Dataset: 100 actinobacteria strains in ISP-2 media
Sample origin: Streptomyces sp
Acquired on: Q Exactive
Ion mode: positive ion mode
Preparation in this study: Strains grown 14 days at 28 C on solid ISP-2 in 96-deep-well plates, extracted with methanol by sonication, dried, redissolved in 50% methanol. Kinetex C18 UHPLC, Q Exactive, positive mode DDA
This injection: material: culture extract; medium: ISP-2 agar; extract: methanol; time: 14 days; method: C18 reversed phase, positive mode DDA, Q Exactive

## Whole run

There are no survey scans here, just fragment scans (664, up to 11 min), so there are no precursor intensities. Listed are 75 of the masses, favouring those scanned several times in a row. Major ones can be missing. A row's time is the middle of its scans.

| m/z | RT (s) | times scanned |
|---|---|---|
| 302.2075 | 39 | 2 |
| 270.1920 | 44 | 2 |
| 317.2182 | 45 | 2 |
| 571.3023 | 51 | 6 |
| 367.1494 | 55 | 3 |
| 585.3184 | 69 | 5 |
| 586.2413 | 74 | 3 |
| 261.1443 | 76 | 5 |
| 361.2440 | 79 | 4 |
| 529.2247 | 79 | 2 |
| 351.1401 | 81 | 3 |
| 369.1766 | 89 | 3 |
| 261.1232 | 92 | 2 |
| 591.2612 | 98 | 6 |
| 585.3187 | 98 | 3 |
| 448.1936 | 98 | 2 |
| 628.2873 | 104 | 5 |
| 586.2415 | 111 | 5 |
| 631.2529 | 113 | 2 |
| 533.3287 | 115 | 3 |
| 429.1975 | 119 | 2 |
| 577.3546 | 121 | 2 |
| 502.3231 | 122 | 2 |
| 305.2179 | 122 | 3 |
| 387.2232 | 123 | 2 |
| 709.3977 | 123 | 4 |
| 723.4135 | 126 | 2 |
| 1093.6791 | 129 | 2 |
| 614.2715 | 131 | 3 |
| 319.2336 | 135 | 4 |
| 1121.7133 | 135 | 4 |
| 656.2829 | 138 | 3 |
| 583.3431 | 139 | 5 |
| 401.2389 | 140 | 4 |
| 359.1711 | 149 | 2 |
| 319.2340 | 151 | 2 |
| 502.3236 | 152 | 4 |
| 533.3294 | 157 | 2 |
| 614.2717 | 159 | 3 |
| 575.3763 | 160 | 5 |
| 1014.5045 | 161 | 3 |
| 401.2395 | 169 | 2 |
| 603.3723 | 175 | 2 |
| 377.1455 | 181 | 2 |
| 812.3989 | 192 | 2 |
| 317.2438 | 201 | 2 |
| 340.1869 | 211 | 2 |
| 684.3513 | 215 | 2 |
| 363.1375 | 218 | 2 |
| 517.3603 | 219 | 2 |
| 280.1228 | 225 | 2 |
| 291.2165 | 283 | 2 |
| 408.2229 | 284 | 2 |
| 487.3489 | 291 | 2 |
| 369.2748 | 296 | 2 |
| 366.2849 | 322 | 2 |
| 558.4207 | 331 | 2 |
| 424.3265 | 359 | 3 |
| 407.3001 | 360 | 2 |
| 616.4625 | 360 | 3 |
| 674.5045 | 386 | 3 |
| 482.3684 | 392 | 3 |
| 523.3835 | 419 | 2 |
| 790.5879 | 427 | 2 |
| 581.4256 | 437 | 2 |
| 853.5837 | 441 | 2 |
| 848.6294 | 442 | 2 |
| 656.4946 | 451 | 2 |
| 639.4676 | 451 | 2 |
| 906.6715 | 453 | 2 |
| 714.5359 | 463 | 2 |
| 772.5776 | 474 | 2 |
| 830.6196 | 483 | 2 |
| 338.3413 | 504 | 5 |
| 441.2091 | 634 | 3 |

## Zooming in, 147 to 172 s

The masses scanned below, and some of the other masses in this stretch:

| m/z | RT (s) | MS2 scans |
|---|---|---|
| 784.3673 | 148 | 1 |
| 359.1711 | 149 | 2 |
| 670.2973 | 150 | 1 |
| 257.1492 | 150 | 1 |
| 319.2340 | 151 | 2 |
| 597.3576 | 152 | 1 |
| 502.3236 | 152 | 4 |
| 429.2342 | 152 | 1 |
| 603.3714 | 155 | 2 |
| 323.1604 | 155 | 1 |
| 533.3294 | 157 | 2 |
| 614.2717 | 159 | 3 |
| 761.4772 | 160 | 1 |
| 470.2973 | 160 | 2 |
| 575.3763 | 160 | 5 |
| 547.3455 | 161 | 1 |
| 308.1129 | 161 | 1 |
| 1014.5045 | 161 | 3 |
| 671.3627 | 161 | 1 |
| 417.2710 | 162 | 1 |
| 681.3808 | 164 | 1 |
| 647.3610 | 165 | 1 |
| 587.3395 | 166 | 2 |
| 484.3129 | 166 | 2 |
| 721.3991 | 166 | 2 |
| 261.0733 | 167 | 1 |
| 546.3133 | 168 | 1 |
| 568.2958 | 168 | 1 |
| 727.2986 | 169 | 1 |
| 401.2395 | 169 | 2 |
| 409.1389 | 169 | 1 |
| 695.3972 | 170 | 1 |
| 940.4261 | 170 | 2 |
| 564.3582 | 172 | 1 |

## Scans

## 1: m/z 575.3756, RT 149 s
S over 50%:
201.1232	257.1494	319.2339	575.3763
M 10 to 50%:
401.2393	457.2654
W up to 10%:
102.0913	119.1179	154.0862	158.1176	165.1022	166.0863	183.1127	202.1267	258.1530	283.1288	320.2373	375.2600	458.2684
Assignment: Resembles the [M+H]+ spectrum of deferoxamine (CC(=O)N(O)CCCCCNC(=O)CCC(=O)N(O)CCCCCNC(=O)CCC(=O)N(O)CCCCCN, m/z 561.3606); the precursor differs by +CH2. So [M+H]+ of C26H50N6O8. Probably one more CH2 (methylated form or homolog); the site is not known. The formula is firmer than the structure.
Annotated peaks: 575.3763 = C26H51N6O8+ (precursor) | 457.2654 = C21H37N4O7+ | 401.2393 = C18H33N4O6+ | 375.2600 = C17H35N4O5+ | 319.2339 = C14H31N4O4+ | 283.1288 = C13H19N2O5+ | 257.1494 = C12H21N2O4+ | 201.1232 = C9H17N2O3+ | 183.1127 = C9H15N2O2+ | 166.0863 = C9H12NO2+ | 165.1022 = C9H13N2O+ | 158.1176 = C8H16NO2+ | 154.0862 = C8H12NO2+ | 119.1179 = C5H15N2O+ | 102.0913 = C5H12NO+

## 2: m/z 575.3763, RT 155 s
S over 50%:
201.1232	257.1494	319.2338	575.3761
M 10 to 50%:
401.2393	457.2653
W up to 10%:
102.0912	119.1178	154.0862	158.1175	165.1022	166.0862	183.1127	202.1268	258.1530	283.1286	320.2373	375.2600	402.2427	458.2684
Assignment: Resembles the [M+H]+ spectrum of deferoxamine (CC(=O)N(O)CCCCCNC(=O)CCC(=O)N(O)CCCCCNC(=O)CCC(=O)N(O)CCCCCN, m/z 561.3606); the precursor differs by +CH2. Formula C26H50N6O8, [M+H]+. Most simply one more CH2 (methylated form or homolog), position undetermined. Treat the relationship as a lead only.
Annotated peaks: 575.3761 = C26H51N6O8+ (precursor) | 457.2653 = C21H37N4O7+ | 401.2393 = C18H33N4O6+ | 375.2600 = C17H35N4O5+ | 319.2338 = C14H31N4O4+ | 283.1286 = C13H19N2O5+ | 257.1494 = C12H21N2O4+ | 201.1232 = C9H17N2O3+ | 183.1127 = C9H15N2O2+ | 166.0862 = C9H12NO2+ | 165.1022 = C9H13N2O+ | 158.1175 = C8H16NO2+ | 154.0862 = C8H12NO2+ | 119.1178 = C5H15N2O+ | 102.0912 = C5H12NO+

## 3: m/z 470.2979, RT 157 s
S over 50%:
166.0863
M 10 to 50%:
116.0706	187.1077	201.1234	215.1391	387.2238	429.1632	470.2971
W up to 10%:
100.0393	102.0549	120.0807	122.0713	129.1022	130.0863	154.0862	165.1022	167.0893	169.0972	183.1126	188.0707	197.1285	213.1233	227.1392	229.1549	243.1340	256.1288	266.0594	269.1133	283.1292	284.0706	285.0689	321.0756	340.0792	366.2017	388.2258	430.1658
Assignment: Fragments with one fitting formula: 154.0862 C8H12NO2+, 129.1022 C6H13N2O+, 116.0706 C5H10NO2+.

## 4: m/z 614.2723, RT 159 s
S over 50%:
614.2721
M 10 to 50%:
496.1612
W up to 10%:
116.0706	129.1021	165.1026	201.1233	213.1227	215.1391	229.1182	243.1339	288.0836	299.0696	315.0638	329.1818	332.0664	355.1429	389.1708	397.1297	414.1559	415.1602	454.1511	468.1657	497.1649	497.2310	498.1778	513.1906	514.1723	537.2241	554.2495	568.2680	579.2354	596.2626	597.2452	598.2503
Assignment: Neutral losses: NH3 to 597.2452, H2O to 596.2626, H2O + NH3 to 579.2354. Formula candidates: C29H37FN7O7+, score 0.79; C35H37N5NaO4+, score 0.16. Assuming C29H37FN7O7+: assigned ions: 597.2452 C29H34FN6O7+, 596.2626 C29H35FN7O6+, 579.2354 C29H32FN6O6+, 568.2680 C28H35FN7O5+, 537.2241 C27H30FN6O5+, 514.1723 C24H25FN5O7+, 498.1778 C24H25FN5O6+, 496.1612 C24H23FN5O6+, 468.1657 C26H22N5O4+, 454.1511 C22H21FN5O5+, 397.1297 C20H18FN4O4+, 315.0638 C13H8FN6O3+, 243.1339 C11H19N2O4+, 229.1182 C10H17N2O4+, 215.1391 C10H19N2O3+, 213.1227 C10H17N2O3+, 201.1233 C9H17N2O3+, 129.1021 C6H13N2O+, 116.0706 C5H10NO2+.

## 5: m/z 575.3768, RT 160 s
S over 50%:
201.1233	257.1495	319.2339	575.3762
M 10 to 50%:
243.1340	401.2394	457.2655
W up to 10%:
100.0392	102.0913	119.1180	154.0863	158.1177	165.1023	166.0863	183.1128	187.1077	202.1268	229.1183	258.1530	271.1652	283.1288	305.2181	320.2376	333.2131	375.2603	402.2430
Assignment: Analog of deferoxamine (CC(=O)N(O)CCCCCNC(=O)CCC(=O)N(O)CCCCCNC(=O)CCC(=O)N(O)CCCCCN); mass difference +14.0157, +CH2. That gives C26H50N6O8 ([M+H]+). The formula is firmer than the structure.
Annotated peaks: 575.3762 = C26H51N6O8+ (precursor) | 457.2655 = C21H37N4O7+ | 401.2394 = C18H33N4O6+ | 375.2603 = C17H35N4O5+ | 319.2339 = C14H31N4O4+ | 283.1288 = C13H19N2O5+ | 257.1495 = C12H21N2O4+ | 243.1340 = C11H19N2O4+ | 201.1233 = C9H17N2O3+ | 183.1128 = C9H15N2O2+ | 166.0863 = C9H12NO2+ | 165.1023 = C9H13N2O+ | 158.1177 = C8H16NO2+ | 154.0863 = C8H12NO2+ | 119.1180 = C5H15N2O+ | 102.0913 = C5H12NO+ | 100.0392 = C4H6NO2+

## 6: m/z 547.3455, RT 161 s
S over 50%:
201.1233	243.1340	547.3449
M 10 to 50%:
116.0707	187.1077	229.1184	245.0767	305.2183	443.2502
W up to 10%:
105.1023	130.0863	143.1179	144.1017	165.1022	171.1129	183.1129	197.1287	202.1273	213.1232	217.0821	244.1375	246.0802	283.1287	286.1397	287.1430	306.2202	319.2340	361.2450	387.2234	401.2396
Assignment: Tentatively CC(=O)N(O)CCCCCNC(=O)CCC(=O)N(O)CCCCCNC(=O)CCC(=O)N(O)CCCCN (C24H46N6O8, [M+H]+). Class: Fatty Acyls.
Ranked candidates for C24H46N6O8 [M+H]+: CC(=O)N(O)CCCCCNC(=O)CCC(=O)N(O)CCCCCNC(=O)CCC(=O)N(O)CCCCN (0.51) | something else (0.49)
Annotated peaks: 547.3449 = C24H47N6O8+ (precursor) | 443.2502 = C20H35N4O7+ | 401.2396 = C18H33N4O6+ | 361.2450 = C16H33N4O5+ | 305.2183 = C13H29N4O4+ | 286.1397 = C12H20N3O5+ | 245.0767 = C9H13N2O6+ | 243.1340 = C11H19N2O4+ | 229.1184 = C10H17N2O4+ | 201.1233 = C9H17N2O3+ | 187.1077 = C8H15N2O3+ | 183.1129 = C9H15N2O2+ | 171.1129 = C8H15N2O2+ | 165.1022 = C9H13N2O+ | 143.1179 = C7H15N2O+ | 116.0707 = C5H10NO2+

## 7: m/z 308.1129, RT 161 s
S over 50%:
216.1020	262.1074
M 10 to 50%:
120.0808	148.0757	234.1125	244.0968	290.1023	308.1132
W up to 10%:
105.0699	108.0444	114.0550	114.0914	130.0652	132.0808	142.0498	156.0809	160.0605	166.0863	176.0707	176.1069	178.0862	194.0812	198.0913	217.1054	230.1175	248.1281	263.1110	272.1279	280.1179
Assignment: Ion C15H18NO6+, likely [M+H]+ of C15H17NO6; structure open. Class: Carboxylic acids and derivatives.
Annotated peaks: 308.1132 = C15H18NO6+ (precursor) | 290.1023 = C15H16NO5+ | 280.1179 = C14H18NO5+ | 262.1074 = C14H16NO4+ | 244.0968 = C14H14NO3+ | 234.1125 = C13H16NO3+ | 230.1175 = C14H16NO2+ | 216.1020 = C13H14NO2+ | 198.0913 = C13H12NO+ | 194.0812 = C10H12NO3+ | 178.0862 = C10H12NO2+ | 166.0863 = C9H12NO2+ | 160.0605 = C6H10NO4+ | 148.0757 = C9H10NO+ | 132.0808 = C9H10N+ | 130.0652 = C9H8N+ | 120.0808 = C8H10N+ | 114.0914 = C6H12NO+ | 114.0550 = C5H8NO2+

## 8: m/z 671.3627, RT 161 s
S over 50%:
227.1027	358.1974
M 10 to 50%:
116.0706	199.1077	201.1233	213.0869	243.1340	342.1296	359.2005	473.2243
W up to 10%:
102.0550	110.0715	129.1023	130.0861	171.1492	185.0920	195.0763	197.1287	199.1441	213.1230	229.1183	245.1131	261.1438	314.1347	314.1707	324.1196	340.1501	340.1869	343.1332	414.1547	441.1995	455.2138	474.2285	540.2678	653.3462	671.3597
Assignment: Fragments with one fitting formula: 171.1492 C9H19N2O+, 116.0706 C5H10NO2+, 102.0550 C4H8NO2+.

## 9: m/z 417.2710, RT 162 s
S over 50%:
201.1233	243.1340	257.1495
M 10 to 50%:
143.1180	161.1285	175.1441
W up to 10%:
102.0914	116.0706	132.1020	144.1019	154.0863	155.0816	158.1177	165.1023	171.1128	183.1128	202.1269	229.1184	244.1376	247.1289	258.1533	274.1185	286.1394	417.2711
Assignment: Ion C19H37N4O6+, likely [M+H]+ of C19H36N4O6; structure open. Class: Fatty Acyls.
Ranked candidates for C19H36N4O6 [M+H]+: CCC(=O)NCCCCCN(O)C(=O)CCC(=O)NCCCCCN(O)C(C)=O (in silico) (0.09) | CCC(=O)N(O)CCCCCNC(=O)CCC(=O)N(O)CCCCCNC(C)=O (in silico) (0.05) | something else (0.86)
Annotated peaks: 417.2711 = C19H37N4O6+ (precursor) | 257.1495 = C12H21N2O4+ | 247.1289 = C10H19N2O5+ | 243.1340 = C11H19N2O4+ | 229.1184 = C10H17N2O4+ | 201.1233 = C9H17N2O3+ | 183.1128 = C9H15N2O2+ | 175.1441 = C8H19N2O2+ | 171.1128 = C8H15N2O2+ | 165.1023 = C9H13N2O+ | 161.1285 = C7H17N2O2+ | 144.1019 = C7H14NO2+ | 143.1180 = C7H15N2O+ | 116.0706 = C5H10NO2+ | 102.0914 = C5H12NO+

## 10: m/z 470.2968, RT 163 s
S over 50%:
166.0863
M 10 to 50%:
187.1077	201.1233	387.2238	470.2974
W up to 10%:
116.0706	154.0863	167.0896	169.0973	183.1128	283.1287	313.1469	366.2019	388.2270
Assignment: Ion C22H40N5O6+, likely [M+H]+ of C22H39N5O6; structure open. Class: Polypeptides. A better scan would help confirm this.
Annotated peaks: 470.2974 = C22H40N5O6+ (precursor) | 387.2238 = C17H31N4O6+ | 201.1233 = C9H17N2O3+ | 187.1077 = C8H15N2O3+ | 166.0863 = C9H12NO2+

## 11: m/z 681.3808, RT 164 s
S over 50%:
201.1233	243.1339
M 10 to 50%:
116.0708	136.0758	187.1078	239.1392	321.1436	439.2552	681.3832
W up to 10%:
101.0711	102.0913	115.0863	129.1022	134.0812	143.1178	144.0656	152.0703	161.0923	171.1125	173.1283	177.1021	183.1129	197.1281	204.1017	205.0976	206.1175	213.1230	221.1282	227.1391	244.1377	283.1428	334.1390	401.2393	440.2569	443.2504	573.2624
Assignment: Fragments with one fitting formula: 173.1283 C8H17N2O2+, 143.1178 C7H15N2O+, 136.0758 C8H10NO+, 129.1022 C6H13N2O+, 116.0708 C5H10NO2+, 102.0913 C5H12NO+, 101.0711 C4H9N2O+. Formula candidates: C32H53N6O10+, score 0.26; C31H57N2O14+, score 0.09.

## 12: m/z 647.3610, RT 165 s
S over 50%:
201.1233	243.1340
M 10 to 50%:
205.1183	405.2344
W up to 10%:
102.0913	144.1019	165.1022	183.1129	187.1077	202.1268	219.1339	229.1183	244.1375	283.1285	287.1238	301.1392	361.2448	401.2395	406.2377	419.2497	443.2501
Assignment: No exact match. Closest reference: deferoxamine, CC(=O)N(O)CCCCCNC(=O)CCC(=O)N(O)CCCCCNC(=O)CCC(=O)N(O)CCCCCN ([M+H]+ 561.3606), shifted by +86.0004 (+C3H2O3). Formula C28H50N6O11, [M+H]+. The link is tentative.
Annotated peaks: 405.2344 = C17H33N4O7+ | 361.2448 = C16H33N4O5+ | 287.1238 = C12H19N2O6+ | 283.1285 = C13H19N2O5+ | 243.1340 = C11H19N2O4+ | 205.1183 = C8H17N2O4+ | 201.1233 = C9H17N2O3+ | 183.1129 = C9H15N2O2+ | 165.1022 = C9H13N2O+ | 144.1019 = C7H14NO2+ | 102.0913 = C5H12NO+

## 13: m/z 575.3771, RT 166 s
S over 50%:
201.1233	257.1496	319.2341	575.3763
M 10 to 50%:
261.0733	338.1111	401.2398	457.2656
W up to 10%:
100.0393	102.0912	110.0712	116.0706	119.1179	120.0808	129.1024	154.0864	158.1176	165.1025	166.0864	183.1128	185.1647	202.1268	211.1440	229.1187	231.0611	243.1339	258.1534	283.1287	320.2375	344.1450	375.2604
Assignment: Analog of deferoxamine (CC(=O)N(O)CCCCCNC(=O)CCC(=O)N(O)CCCCCNC(=O)CCC(=O)N(O)CCCCCN); mass difference +14.0157, +CH2. So [M+H]+ of C26H50N6O8. Treat the relationship as a lead only.
Annotated peaks: 575.3763 = C26H51N6O8+ (precursor) | 457.2656 = C21H37N4O7+ | 401.2398 = C18H33N4O6+ | 375.2604 = C17H35N4O5+ | 319.2341 = C14H31N4O4+ | 283.1287 = C13H19N2O5+ | 257.1496 = C12H21N2O4+ | 243.1339 = C11H19N2O4+ | 201.1233 = C9H17N2O3+ | 183.1128 = C9H15N2O2+ | 166.0864 = C9H12NO2+ | 165.1025 = C9H13N2O+ | 158.1176 = C8H16NO2+ | 154.0864 = C8H12NO2+ | 119.1179 = C5H15N2O+ | 102.0912 = C5H12NO+ | 100.0393 = C4H6NO2+

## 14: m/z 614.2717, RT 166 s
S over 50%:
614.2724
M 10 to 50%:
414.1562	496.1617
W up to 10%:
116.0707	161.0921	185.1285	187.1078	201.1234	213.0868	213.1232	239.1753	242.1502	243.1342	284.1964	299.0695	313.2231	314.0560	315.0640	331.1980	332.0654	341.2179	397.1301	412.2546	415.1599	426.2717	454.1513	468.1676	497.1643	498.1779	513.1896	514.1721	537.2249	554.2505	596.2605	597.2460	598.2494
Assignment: Neutral losses: NH3 to 597.2460, H2O to 596.2605. Formula candidates: C29H37FN7O7+, score 0.68; C32H36N7O6+, score 0.32. Assuming C29H37FN7O7+: assigned product ions: 597.2460 C29H34FN6O7+, 596.2605 C29H35FN7O6+, 554.2505 C27H33FN7O5+, 537.2249 C27H30FN6O5+, 514.1721 C24H25FN5O7+, 513.1896 C24H26FN6O6+, 498.1779 C24H25FN5O6+, 496.1617 C24H23FN5O6+, 454.1513 C22H21FN5O5+, 397.1301 C20H18FN4O4+, 341.2179 C16H29N4O4+, 313.2231 C15H29N4O3+, 284.1964 C14H26N3O3+, 239.1753 C13H23N2O2+, 213.1232 C10H17N2O3+, 213.0868 C9H13N2O4+, 201.1234 C9H17N2O3+, 187.1078 C8H15N2O3+, 185.1285 C9H17N2O2+, 161.0921 C6H13N2O3+, 116.0707 C5H10NO2+.

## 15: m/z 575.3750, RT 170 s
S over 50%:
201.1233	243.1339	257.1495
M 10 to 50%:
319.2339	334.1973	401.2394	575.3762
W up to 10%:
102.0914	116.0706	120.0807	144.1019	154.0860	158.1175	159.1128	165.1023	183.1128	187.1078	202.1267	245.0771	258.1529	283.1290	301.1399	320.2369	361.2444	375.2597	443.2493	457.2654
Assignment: Ion C26H51N6O8+, likely [M+H]+ of C26H50N6O8; structure open. Class: Fatty Acyls.
Ranked candidates for C26H50N6O8 [M+H]+: CCC(=O)N(O)CCCCCNC(=O)CCC(=O)N(O)CCCCCNC(=O)CCC(=O)N(O)CCCCCN (0.16) | something else (0.84)
Annotated peaks: 575.3762 = C26H51N6O8+ (precursor) | 457.2654 = C21H37N4O7+ | 443.2493 = C20H35N4O7+ | 401.2394 = C18H33N4O6+ | 375.2597 = C17H35N4O5+ | 334.1973 = C14H28N3O6+ | 319.2339 = C14H31N4O4+ | 283.1290 = C13H19N2O5+ | 257.1495 = C12H21N2O4+ | 243.1339 = C11H19N2O4+ | 201.1233 = C9H17N2O3+ | 183.1128 = C9H15N2O2+ | 165.1023 = C9H13N2O+ | 120.0807 = C8H10N+ | 116.0706 = C5H10NO2+

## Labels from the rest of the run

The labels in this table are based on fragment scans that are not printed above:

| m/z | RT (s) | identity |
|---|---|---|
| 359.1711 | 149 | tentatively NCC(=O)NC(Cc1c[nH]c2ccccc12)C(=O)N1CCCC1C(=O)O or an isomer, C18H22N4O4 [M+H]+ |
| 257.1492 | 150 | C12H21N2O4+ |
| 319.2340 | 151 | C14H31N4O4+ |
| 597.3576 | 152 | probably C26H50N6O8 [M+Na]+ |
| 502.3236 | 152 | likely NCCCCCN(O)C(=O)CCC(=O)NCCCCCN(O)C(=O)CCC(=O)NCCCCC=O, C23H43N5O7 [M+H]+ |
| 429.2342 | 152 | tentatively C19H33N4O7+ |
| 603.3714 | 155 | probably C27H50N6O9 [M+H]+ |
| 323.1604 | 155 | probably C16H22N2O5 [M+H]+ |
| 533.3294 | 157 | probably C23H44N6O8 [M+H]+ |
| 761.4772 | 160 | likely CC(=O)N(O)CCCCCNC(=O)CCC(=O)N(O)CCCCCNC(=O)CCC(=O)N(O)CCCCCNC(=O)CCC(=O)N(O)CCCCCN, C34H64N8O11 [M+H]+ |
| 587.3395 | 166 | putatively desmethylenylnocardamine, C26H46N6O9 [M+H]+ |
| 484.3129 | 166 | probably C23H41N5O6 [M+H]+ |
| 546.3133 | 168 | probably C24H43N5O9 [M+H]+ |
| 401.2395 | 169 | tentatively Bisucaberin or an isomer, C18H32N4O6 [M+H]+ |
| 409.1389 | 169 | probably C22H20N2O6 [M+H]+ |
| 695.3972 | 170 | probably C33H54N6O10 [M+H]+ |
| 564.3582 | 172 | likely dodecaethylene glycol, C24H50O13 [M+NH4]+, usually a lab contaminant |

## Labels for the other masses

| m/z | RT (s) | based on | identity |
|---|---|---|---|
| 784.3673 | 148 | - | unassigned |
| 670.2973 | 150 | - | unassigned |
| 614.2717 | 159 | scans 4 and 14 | unassigned |
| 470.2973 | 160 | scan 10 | probably C22H39N5O6 [M+H]+ |
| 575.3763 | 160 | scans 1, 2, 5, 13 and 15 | probably C26H50N6O8 [M+H]+ |
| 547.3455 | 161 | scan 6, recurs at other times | tentatively CC(=O)N(O)CCCCCNC(=O)CCC(=O)N(O)CCCCCNC(=O)CCC(=O)N(O)CCCCN, C24H46N6O8 [M+H]+ (perhaps background, or a peak's tail) |
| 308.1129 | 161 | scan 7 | probably C15H17NO6 [M+H]+ |
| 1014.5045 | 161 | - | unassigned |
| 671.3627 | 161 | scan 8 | unassigned |
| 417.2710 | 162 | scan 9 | probably C19H36N4O6 [M+H]+ |
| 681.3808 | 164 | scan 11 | unassigned |
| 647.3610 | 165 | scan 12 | probably C28H50N6O11 [M+H]+ |
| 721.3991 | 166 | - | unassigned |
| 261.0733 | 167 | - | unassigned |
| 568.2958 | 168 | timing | probably [M+Na]+ of the molecule that gives 546.3133 (C24H43N5O9) |
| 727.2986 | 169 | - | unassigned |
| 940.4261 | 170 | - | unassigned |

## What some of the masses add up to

- At 168 s, 2 masses probably come from one molecule, C24H43N5O9: 546.3133 [M+H]+ and 568.2958 [M+Na]+.